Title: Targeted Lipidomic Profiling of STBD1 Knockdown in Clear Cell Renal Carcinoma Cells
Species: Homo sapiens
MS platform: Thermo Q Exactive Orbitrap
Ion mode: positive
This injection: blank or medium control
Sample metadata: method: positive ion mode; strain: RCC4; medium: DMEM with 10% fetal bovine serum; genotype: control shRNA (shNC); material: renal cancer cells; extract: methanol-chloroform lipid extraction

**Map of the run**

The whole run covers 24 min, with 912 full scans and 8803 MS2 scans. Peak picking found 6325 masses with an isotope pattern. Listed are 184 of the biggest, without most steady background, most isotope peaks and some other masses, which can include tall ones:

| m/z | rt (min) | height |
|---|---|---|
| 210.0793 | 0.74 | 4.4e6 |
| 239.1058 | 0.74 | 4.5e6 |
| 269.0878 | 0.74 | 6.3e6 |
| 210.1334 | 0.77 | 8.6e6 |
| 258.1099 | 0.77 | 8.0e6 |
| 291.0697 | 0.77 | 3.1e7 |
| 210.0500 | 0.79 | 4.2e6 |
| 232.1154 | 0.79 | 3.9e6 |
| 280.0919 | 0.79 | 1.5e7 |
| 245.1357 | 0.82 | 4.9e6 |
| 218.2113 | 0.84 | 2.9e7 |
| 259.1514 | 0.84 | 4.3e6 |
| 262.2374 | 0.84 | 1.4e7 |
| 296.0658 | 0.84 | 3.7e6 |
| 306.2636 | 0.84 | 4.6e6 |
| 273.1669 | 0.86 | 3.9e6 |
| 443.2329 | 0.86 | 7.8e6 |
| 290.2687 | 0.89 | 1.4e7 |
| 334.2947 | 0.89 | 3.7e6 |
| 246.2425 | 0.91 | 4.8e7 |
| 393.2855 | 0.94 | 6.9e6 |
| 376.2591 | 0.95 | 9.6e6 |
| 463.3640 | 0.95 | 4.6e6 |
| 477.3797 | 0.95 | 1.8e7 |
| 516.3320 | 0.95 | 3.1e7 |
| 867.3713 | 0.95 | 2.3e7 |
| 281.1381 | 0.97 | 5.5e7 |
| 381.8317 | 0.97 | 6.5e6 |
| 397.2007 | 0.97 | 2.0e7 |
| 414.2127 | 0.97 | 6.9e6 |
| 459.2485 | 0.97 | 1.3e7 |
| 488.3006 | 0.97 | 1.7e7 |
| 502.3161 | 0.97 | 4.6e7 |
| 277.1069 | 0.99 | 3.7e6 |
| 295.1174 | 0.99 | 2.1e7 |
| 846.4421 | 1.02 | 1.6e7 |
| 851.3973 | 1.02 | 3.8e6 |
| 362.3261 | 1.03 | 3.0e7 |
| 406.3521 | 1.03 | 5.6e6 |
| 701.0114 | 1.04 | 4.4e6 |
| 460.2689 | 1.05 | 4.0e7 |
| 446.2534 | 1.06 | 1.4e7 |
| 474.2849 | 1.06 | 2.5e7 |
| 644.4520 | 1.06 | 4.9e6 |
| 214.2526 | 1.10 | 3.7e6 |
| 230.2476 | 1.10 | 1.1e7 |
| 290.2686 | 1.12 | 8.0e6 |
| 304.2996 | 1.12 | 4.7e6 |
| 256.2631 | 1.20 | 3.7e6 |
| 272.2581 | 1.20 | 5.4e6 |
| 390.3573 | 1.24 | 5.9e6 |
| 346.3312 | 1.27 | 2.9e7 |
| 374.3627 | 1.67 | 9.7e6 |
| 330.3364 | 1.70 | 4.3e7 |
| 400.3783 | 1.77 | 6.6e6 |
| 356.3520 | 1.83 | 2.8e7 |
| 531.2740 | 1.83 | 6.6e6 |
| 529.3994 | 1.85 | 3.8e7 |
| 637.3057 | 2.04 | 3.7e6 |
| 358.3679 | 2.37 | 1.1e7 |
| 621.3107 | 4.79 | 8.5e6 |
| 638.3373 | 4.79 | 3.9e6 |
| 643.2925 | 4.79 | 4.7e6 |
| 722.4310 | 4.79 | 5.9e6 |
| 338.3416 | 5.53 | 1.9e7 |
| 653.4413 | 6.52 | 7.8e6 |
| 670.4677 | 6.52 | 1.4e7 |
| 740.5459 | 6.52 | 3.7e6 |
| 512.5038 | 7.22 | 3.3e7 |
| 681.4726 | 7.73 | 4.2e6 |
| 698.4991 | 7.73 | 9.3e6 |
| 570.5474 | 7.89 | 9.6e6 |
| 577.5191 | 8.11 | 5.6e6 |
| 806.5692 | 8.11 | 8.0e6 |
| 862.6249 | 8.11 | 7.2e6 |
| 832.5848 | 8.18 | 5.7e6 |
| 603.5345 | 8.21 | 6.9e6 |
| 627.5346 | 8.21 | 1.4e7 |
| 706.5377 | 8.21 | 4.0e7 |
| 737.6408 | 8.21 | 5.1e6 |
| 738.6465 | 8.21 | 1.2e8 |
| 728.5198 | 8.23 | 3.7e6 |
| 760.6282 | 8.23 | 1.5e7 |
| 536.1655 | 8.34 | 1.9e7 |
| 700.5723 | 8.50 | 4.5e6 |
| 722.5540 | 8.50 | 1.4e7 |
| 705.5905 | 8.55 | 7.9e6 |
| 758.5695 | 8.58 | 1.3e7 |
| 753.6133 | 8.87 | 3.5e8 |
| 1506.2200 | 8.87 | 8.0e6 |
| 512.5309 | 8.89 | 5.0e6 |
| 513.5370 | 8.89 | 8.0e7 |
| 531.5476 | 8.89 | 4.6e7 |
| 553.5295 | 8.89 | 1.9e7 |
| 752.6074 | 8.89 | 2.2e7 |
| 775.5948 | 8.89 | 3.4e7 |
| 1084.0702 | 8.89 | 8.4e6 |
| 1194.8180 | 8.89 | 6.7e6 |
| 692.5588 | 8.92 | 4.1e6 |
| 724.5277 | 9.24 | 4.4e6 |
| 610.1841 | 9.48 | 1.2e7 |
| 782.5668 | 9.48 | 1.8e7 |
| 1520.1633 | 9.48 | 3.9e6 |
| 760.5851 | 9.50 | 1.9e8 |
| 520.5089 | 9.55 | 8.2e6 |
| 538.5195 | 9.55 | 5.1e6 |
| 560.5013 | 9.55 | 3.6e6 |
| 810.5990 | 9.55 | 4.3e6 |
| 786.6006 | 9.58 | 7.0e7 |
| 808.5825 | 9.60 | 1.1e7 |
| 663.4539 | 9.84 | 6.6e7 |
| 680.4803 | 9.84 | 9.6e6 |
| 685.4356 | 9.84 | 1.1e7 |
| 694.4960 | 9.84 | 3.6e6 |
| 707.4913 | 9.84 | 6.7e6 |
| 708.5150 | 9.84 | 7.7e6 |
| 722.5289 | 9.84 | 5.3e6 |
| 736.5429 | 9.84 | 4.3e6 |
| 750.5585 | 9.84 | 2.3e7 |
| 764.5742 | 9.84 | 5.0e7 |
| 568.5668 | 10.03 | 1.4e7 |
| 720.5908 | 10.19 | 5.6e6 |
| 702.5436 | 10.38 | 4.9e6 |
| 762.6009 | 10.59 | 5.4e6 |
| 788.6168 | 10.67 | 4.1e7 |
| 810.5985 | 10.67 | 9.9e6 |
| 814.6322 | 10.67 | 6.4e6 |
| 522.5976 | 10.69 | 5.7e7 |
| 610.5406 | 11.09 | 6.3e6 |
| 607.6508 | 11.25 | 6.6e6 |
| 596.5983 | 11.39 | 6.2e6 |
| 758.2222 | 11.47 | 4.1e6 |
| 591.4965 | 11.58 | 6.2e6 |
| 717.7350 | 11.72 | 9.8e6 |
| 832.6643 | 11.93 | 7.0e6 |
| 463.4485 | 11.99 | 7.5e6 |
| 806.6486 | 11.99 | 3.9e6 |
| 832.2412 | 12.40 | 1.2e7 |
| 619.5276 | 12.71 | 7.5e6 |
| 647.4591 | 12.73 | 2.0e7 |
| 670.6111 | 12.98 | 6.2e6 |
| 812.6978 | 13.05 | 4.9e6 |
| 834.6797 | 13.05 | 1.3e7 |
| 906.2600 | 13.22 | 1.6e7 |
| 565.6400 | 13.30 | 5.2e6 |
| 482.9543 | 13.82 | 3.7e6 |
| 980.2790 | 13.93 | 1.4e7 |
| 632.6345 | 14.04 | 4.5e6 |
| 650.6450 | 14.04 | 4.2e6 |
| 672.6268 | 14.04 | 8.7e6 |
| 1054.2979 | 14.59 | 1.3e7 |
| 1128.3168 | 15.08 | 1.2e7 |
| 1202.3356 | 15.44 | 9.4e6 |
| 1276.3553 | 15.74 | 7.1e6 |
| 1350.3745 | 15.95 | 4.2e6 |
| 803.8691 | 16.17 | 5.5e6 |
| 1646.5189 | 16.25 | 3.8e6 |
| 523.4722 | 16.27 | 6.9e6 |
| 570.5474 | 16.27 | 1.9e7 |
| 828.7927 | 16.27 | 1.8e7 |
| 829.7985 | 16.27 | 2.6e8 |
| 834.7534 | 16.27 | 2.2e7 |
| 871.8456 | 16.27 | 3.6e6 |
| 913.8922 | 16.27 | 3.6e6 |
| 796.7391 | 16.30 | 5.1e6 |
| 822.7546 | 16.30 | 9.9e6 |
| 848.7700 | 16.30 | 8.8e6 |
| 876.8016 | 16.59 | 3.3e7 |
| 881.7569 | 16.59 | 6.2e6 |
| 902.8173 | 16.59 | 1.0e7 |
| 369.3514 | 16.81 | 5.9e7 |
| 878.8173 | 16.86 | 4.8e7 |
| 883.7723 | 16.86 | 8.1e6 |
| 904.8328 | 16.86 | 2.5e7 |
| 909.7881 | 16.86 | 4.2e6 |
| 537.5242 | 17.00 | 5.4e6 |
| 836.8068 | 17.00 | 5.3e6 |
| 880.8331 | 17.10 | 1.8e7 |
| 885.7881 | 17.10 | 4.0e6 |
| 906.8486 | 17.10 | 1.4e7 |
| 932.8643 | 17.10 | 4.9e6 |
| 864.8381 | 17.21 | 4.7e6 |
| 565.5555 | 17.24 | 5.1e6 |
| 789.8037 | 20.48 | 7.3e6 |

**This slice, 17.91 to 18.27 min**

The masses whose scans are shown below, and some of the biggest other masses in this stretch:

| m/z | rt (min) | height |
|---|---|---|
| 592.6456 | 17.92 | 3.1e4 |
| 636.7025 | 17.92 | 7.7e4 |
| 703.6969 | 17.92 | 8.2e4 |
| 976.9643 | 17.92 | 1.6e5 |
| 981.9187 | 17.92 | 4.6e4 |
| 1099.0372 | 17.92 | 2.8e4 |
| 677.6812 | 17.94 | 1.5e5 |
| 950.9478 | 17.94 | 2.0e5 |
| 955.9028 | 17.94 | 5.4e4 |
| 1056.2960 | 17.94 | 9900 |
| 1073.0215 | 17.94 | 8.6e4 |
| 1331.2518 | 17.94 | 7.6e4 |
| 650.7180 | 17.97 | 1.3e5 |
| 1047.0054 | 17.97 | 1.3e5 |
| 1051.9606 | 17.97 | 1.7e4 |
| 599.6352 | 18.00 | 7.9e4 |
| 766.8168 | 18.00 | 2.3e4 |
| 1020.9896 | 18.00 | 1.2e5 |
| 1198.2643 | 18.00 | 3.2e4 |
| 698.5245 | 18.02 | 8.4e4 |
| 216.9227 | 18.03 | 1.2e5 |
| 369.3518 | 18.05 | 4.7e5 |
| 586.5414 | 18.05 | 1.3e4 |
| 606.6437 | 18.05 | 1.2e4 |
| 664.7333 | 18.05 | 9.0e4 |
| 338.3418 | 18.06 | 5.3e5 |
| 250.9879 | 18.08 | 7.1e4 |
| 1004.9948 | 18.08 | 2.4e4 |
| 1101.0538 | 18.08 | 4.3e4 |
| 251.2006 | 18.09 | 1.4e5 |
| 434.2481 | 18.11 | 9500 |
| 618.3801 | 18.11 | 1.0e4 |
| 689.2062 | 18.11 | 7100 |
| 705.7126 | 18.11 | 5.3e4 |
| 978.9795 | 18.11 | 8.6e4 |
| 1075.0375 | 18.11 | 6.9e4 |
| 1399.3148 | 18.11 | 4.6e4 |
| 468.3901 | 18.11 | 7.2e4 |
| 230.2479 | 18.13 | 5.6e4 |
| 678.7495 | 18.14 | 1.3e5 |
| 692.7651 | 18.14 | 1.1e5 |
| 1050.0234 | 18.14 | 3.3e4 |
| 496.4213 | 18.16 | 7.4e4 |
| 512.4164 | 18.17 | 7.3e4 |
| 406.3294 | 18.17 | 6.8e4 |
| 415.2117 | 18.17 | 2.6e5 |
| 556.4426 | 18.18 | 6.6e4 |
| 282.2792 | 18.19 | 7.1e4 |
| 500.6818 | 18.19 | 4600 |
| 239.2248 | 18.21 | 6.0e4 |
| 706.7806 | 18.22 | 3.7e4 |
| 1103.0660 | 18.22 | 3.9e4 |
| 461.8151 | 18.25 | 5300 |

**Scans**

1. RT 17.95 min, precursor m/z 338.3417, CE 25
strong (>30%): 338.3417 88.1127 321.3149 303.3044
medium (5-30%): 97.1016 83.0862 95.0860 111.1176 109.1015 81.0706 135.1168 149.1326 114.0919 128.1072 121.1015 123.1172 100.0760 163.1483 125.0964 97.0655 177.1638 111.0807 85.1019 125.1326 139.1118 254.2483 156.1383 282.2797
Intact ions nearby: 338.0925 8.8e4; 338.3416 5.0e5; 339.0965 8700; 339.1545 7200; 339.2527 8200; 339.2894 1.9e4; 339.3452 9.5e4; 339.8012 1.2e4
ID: Likely formula C22H43NO ([M+H]+, ion C22H44NO+).
Annotated peaks:
m/z 338.3417 precursor
m/z 282.2797 C18H36NO+ (C4H8 lost)
m/z 254.2483 C16H32NO+ (C6H12 lost)
m/z 177.1638 C13H21+
m/z 163.1483 C12H19+
m/z 156.1383 C9H18NO+ (C13H26 lost)
m/z 149.1326 C11H17+
m/z 139.1118 C9H15O+ (C13H29N lost)
m/z 135.1168 C10H15+
m/z 128.1072 C7H14NO+
m/z 125.1326 C9H17+
m/z 125.0964 C8H13O+
m/z 123.1172 C9H15+
m/z 121.1015 C9H13+
m/z 114.0919 C6H12NO+
m/z 111.1176 C8H15+
m/z 111.0807 C7H11O+
m/z 109.1015 C8H13+
m/z 100.0760 C5H10NO+
m/z 97.1016 C7H13+
m/z 97.0655 C6H9O+
m/z 95.0860 C7H11+
m/z 88.1127 C5H14N+
m/z 85.1019 C6H13+
m/z 83.0862 C6H11+
m/z 81.0706 C6H9+

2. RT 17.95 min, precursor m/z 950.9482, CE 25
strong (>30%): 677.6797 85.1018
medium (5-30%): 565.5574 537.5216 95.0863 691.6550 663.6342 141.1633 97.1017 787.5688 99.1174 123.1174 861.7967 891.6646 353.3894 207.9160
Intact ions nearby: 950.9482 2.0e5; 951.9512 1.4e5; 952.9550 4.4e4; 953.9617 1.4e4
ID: Small ions: 123.1174 C9H15+, 99.1174 C7H15+, 97.1017 C7H13+, 95.0863 C7H11+, 85.1018 C6H13+.

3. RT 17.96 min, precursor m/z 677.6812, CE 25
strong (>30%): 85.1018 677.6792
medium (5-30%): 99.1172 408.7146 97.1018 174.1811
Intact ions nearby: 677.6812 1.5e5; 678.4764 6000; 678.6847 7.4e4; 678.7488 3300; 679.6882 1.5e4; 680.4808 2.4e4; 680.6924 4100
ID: Formula candidates: C45H89O3+, score 0.89. The first would be C45H88O3 as [M+H]+. Under C45H89O3+: assigned product ions: 99.1172 C7H15+, 97.1018 C7H13+, 85.1018 C6H13+.

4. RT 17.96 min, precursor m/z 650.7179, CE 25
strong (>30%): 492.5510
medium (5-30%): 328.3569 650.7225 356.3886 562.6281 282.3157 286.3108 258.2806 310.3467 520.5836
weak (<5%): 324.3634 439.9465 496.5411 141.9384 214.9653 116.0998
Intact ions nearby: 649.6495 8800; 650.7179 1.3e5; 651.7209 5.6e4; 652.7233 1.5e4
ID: Composition C44H92NO+; not identified further. This scan alone may not settle the call.
Annotated peaks:
m/z 650.7225 precursor
m/z 520.5836 C36H74N+ (C8H18O lost)
m/z 492.5510 C34H70N+ (C10H22O lost)
m/z 324.3634 C22H46N+
m/z 286.3108 C18H40NO+
m/z 258.2806 C16H36NO+

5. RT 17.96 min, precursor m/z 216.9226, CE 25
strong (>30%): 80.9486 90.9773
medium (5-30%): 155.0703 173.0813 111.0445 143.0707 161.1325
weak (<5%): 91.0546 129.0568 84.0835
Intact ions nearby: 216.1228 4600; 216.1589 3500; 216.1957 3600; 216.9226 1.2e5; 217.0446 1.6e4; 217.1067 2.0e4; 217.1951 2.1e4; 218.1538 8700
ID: Reads as salt cluster ion (C2H2O4ClNa4+).

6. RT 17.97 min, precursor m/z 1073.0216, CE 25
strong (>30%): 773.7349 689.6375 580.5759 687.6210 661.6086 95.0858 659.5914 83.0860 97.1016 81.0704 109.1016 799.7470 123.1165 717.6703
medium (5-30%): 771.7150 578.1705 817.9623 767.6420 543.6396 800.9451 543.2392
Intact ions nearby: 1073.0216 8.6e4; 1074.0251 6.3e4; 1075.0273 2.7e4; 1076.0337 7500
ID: Ion formula probably C69H134NO6+. This spectrum alone may not be enough to confirm it.

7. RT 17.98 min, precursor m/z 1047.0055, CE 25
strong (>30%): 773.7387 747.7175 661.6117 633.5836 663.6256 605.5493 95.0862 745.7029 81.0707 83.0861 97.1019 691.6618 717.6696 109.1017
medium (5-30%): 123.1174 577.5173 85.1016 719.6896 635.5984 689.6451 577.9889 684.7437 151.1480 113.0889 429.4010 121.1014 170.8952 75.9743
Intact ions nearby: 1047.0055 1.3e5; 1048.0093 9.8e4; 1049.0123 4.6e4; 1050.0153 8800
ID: Composition C67H132NO6+; not identified further.

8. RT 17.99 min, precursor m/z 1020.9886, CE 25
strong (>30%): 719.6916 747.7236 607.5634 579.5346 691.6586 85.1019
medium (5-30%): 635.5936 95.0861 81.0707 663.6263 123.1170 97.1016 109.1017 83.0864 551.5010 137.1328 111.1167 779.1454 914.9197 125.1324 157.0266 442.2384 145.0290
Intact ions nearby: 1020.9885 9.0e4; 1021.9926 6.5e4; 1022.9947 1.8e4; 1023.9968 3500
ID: Composition C65H130NO6+; not identified further.

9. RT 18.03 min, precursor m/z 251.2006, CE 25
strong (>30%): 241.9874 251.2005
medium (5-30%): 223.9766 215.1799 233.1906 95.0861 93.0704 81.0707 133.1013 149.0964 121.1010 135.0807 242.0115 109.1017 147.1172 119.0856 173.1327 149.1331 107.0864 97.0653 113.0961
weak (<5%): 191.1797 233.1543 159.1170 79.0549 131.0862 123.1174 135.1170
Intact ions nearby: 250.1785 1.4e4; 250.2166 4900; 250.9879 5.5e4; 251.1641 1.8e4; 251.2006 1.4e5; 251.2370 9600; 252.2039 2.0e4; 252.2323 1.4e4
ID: Composition C16H27O2+; not identified further.

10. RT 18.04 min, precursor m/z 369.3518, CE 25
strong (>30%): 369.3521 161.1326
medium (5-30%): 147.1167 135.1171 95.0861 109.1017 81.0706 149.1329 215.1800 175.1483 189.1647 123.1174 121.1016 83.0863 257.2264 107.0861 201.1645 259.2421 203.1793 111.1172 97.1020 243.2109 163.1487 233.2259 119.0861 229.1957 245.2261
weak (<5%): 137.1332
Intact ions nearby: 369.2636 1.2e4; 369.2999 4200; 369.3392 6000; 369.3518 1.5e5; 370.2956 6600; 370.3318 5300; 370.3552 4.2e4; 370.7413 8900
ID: [M+H-2H2O]+ of C27H48O2; a weak lead is 5-beta-cholestan-3-beta,6-beta-diol, CC(C)CCCC(C)C1CCC2C3CC(O)C4CC(O)CCC4(C)C3CCC12C or something close to it. Likely class: Steroids and steroid derivatives.
Annotated peaks:
m/z 369.3521 precursor
m/z 243.2109 C18H27+ (C9H18 lost)
m/z 229.1957 C17H25+ (C10H20 lost)
m/z 215.1800 C16H23+ (C11H22 lost)
m/z 201.1645 C15H21+ (C12H24 lost)
m/z 189.1647 C14H21+ (C13H24 lost)
m/z 175.1483 C13H19+ (C14H26 lost)
m/z 163.1487 C12H19+
m/z 161.1326 C12H17+
m/z 149.1329 C11H17+
m/z 147.1167 C11H15+
m/z 137.1332 C10H17+
m/z 135.1171 C10H15+
m/z 123.1174 C9H15+
m/z 121.1016 C9H13+
m/z 119.0861 C9H11+
m/z 111.1172 C8H15+
m/z 109.1017 C8H13+
m/z 107.0861 C8H11+
m/z 97.1020 C7H13+
m/z 95.0861 C7H11+
m/z 83.0863 C6H11+
m/z 81.0706 C6H9+

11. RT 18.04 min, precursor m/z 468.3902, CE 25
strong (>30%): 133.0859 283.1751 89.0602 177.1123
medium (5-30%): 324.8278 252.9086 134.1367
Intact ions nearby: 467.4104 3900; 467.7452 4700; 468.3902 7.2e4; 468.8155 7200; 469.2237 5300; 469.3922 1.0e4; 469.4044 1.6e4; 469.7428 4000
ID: Likely formula C24H50O7 ([M+NH4]+, ion C24H54NO7+).
Structure candidates for C24H50O7 [M+NH4]+, most likely first:
0.15 Hexaethylene glycol monododecyl ether, CCCCCCCCCCCCOCCOCCOCCOCCOCCOCCO
0.05 CCCCCCCCCCC(C)OCCOCCOCCOCCOCCOCCO (in silico)
0.04 CCCCCCCC(CCCC)OCCOCCOCCOCCOCCOCCO
0.76 other

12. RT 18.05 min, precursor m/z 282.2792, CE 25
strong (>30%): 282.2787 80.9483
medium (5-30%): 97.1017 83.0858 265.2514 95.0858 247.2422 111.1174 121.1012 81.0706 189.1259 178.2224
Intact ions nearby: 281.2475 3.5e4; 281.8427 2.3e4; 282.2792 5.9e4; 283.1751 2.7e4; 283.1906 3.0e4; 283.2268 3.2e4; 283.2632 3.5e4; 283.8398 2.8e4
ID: Neutral losses: H2O + NH3 to 247.2422. Small ions: 111.1174 C8H15+, 97.1017 C7H13+, 95.0858 C7H11+, 83.0858 C6H11+, 81.0706 C6H9+.

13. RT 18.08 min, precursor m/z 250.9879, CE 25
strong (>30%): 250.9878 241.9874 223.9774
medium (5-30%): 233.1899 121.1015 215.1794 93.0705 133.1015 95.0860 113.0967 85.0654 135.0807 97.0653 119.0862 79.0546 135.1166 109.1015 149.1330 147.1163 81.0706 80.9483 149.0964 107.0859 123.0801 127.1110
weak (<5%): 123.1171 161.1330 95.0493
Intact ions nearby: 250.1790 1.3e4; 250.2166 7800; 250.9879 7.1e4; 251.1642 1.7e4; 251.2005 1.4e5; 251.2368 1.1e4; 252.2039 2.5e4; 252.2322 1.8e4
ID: Neutral losses: HCN to 223.9774. The spectrum may be mixed.

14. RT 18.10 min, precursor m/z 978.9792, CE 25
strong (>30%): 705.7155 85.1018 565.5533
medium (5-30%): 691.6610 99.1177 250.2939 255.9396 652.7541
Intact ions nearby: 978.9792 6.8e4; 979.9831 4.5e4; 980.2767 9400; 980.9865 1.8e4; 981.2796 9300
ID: Small ions: 99.1177 C7H15+, 85.1018 C6H13+.

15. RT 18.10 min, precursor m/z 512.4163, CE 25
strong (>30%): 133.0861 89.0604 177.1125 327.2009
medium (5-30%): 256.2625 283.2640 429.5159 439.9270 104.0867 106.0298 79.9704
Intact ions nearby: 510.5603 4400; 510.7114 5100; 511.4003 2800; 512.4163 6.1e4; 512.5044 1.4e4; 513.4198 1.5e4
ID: Ion formula probably C26H58NO8+. This spectrum alone may not be enough to confirm it.
Structure candidates for C26H54O8 [M+NH4]+, most likely first:
0.44 Dodecylheptaglycol, CCCCCCCCCCCCOCCOCCOCCOCCOCCOCCOCCO
0.56 other
Annotated peaks:
m/z 177.1125 C8H17O4+
m/z 133.0861 C6H13O3+
m/z 89.0604 C4H9O2+

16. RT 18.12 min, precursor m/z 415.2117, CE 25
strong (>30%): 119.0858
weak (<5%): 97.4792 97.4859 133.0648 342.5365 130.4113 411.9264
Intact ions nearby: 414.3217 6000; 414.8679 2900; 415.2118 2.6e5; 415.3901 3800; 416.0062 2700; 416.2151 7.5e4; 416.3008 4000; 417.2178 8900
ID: Composition C24H31O6+; not identified further.
Annotated peaks:
m/z 119.0858 C9H11+

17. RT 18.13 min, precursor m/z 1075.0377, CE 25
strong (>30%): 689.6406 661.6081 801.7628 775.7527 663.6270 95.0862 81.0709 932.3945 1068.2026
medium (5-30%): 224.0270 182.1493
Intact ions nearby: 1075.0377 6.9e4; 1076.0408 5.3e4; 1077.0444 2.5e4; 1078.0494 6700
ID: Ion formula probably C69H136NO6+.

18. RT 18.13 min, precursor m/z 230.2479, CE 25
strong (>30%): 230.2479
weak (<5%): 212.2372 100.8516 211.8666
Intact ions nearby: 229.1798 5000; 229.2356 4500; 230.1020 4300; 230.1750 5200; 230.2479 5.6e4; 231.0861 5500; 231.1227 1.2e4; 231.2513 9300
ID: Composition C14H32NO+; not identified further. This scan alone may not settle the call.

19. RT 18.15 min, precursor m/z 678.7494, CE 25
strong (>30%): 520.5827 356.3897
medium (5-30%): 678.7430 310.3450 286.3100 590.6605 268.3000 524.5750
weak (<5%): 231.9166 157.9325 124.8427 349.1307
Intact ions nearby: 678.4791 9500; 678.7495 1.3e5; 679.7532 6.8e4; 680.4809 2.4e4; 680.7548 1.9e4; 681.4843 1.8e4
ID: Formula candidates: C46H96NO+, score 0.75. Under C46H96NO+: assigned ions: 520.5827 C36H74N+, 356.3897 C23H50NO+.

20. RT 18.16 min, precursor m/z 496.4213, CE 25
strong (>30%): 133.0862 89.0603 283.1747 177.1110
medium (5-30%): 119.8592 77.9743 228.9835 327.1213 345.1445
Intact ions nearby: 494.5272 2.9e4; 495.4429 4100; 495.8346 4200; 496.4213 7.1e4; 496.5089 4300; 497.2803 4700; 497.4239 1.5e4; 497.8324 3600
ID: Ion formula probably C26H58NO7+. This spectrum alone may not be enough to confirm it.

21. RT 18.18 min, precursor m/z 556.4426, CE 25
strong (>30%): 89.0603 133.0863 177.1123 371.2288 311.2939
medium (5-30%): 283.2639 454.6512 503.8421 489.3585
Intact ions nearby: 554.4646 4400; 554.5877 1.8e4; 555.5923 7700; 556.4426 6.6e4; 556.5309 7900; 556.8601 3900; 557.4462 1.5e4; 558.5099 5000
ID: [M+NH4]+ of C28H58O9; probably Octaethylene glycol monododecyl ether, CCCCCCCCCCCCOCCOCCOCCOCCOCCOCCOCCOCCO or a near isomer.
Annotated peaks:
m/z 371.2288 C16H35O9+ (C12H27N lost)
m/z 283.2639 C18H35O2+
m/z 177.1123 C8H17O4+
m/z 133.0863 C6H13O3+
m/z 89.0603 C4H9O2+

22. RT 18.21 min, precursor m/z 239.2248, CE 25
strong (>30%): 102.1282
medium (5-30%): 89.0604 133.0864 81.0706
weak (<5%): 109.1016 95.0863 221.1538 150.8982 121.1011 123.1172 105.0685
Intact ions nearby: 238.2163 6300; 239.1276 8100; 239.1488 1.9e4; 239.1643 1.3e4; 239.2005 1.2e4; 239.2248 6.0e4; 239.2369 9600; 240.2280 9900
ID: Small ions: 102.1282 C6H16N+. The spectrum may be mixed.

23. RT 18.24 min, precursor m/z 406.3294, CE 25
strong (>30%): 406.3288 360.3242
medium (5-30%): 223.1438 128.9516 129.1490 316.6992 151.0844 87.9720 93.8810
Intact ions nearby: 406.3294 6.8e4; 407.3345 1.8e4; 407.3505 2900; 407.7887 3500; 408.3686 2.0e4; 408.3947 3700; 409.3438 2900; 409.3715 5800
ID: Ion formula probably C23H45NNaO3+.

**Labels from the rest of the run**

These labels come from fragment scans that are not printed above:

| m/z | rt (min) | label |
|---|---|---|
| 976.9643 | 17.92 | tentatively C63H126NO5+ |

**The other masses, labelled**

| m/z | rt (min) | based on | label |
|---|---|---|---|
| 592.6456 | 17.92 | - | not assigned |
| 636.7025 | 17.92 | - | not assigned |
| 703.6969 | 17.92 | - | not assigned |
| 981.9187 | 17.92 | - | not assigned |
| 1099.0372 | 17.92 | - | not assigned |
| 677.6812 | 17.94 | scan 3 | not assigned |
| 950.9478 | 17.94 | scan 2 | not assigned |
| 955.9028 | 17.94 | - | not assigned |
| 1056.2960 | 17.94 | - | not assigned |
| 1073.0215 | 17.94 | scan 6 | tentatively C69H134NO6+ |
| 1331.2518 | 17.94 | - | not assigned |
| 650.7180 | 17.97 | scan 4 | probably C44H92NO+ |
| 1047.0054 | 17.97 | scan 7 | probably C67H132NO6+ |
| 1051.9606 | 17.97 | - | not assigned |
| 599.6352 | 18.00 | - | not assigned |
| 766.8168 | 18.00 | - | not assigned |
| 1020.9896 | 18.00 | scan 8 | probably C65H130NO6+ |
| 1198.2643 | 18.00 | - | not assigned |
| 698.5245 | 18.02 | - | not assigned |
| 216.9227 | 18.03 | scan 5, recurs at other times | probably a salt cluster ion (perhaps background, or a peak's tail) |
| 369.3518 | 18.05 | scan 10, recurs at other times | tentatively 5-beta-cholestan-3-beta,6-beta-diol or an isomer, C27H48O2 [M+H-2H2O]+ (perhaps background, or a peak's tail) |
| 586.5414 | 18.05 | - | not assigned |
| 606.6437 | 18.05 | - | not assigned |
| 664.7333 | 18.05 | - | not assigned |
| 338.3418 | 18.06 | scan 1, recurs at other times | probably C22H43NO [M+H]+ (perhaps background, or a peak's tail) |
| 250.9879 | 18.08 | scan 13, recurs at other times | not assigned (perhaps background, or a peak's tail) |
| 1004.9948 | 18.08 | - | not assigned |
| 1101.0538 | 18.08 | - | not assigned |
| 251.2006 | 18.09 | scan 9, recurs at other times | probably C16H27O2+ (perhaps background, or a peak's tail) |
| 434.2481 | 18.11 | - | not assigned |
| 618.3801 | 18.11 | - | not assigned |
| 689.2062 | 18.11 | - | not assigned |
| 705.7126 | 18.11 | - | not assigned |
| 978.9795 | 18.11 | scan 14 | not assigned |
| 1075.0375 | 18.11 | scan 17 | tentatively C69H136NO6+ |
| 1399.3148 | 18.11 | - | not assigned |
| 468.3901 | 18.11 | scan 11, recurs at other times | probably C24H50O7 [M+NH4]+ (perhaps background, or a peak's tail) |
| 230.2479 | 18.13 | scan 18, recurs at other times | probably C14H32NO+ (perhaps background, or a peak's tail) |
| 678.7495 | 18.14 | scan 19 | not assigned |
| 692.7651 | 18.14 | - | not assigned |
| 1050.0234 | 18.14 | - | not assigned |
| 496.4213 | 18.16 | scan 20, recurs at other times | tentatively C26H58NO7+ (perhaps background, or a peak's tail) |
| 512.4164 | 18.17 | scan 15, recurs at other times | tentatively C26H58NO8+ (perhaps background, or a peak's tail) |
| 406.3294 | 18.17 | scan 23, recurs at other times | tentatively C23H45NNaO3+ (perhaps background, or a peak's tail) |
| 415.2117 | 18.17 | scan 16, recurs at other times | C24H31O6+ (perhaps background, or a peak's tail) |
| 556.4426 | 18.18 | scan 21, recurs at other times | likely Octaethylene glycol monododecyl ether or an isomer, C28H58O9 [M+NH4]+, usually a lab contaminant (perhaps background, or a peak's tail) |
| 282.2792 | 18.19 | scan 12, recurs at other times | not assigned (perhaps background, or a peak's tail) |
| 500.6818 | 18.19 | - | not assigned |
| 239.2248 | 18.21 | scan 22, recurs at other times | not assigned (perhaps background, or a peak's tail) |
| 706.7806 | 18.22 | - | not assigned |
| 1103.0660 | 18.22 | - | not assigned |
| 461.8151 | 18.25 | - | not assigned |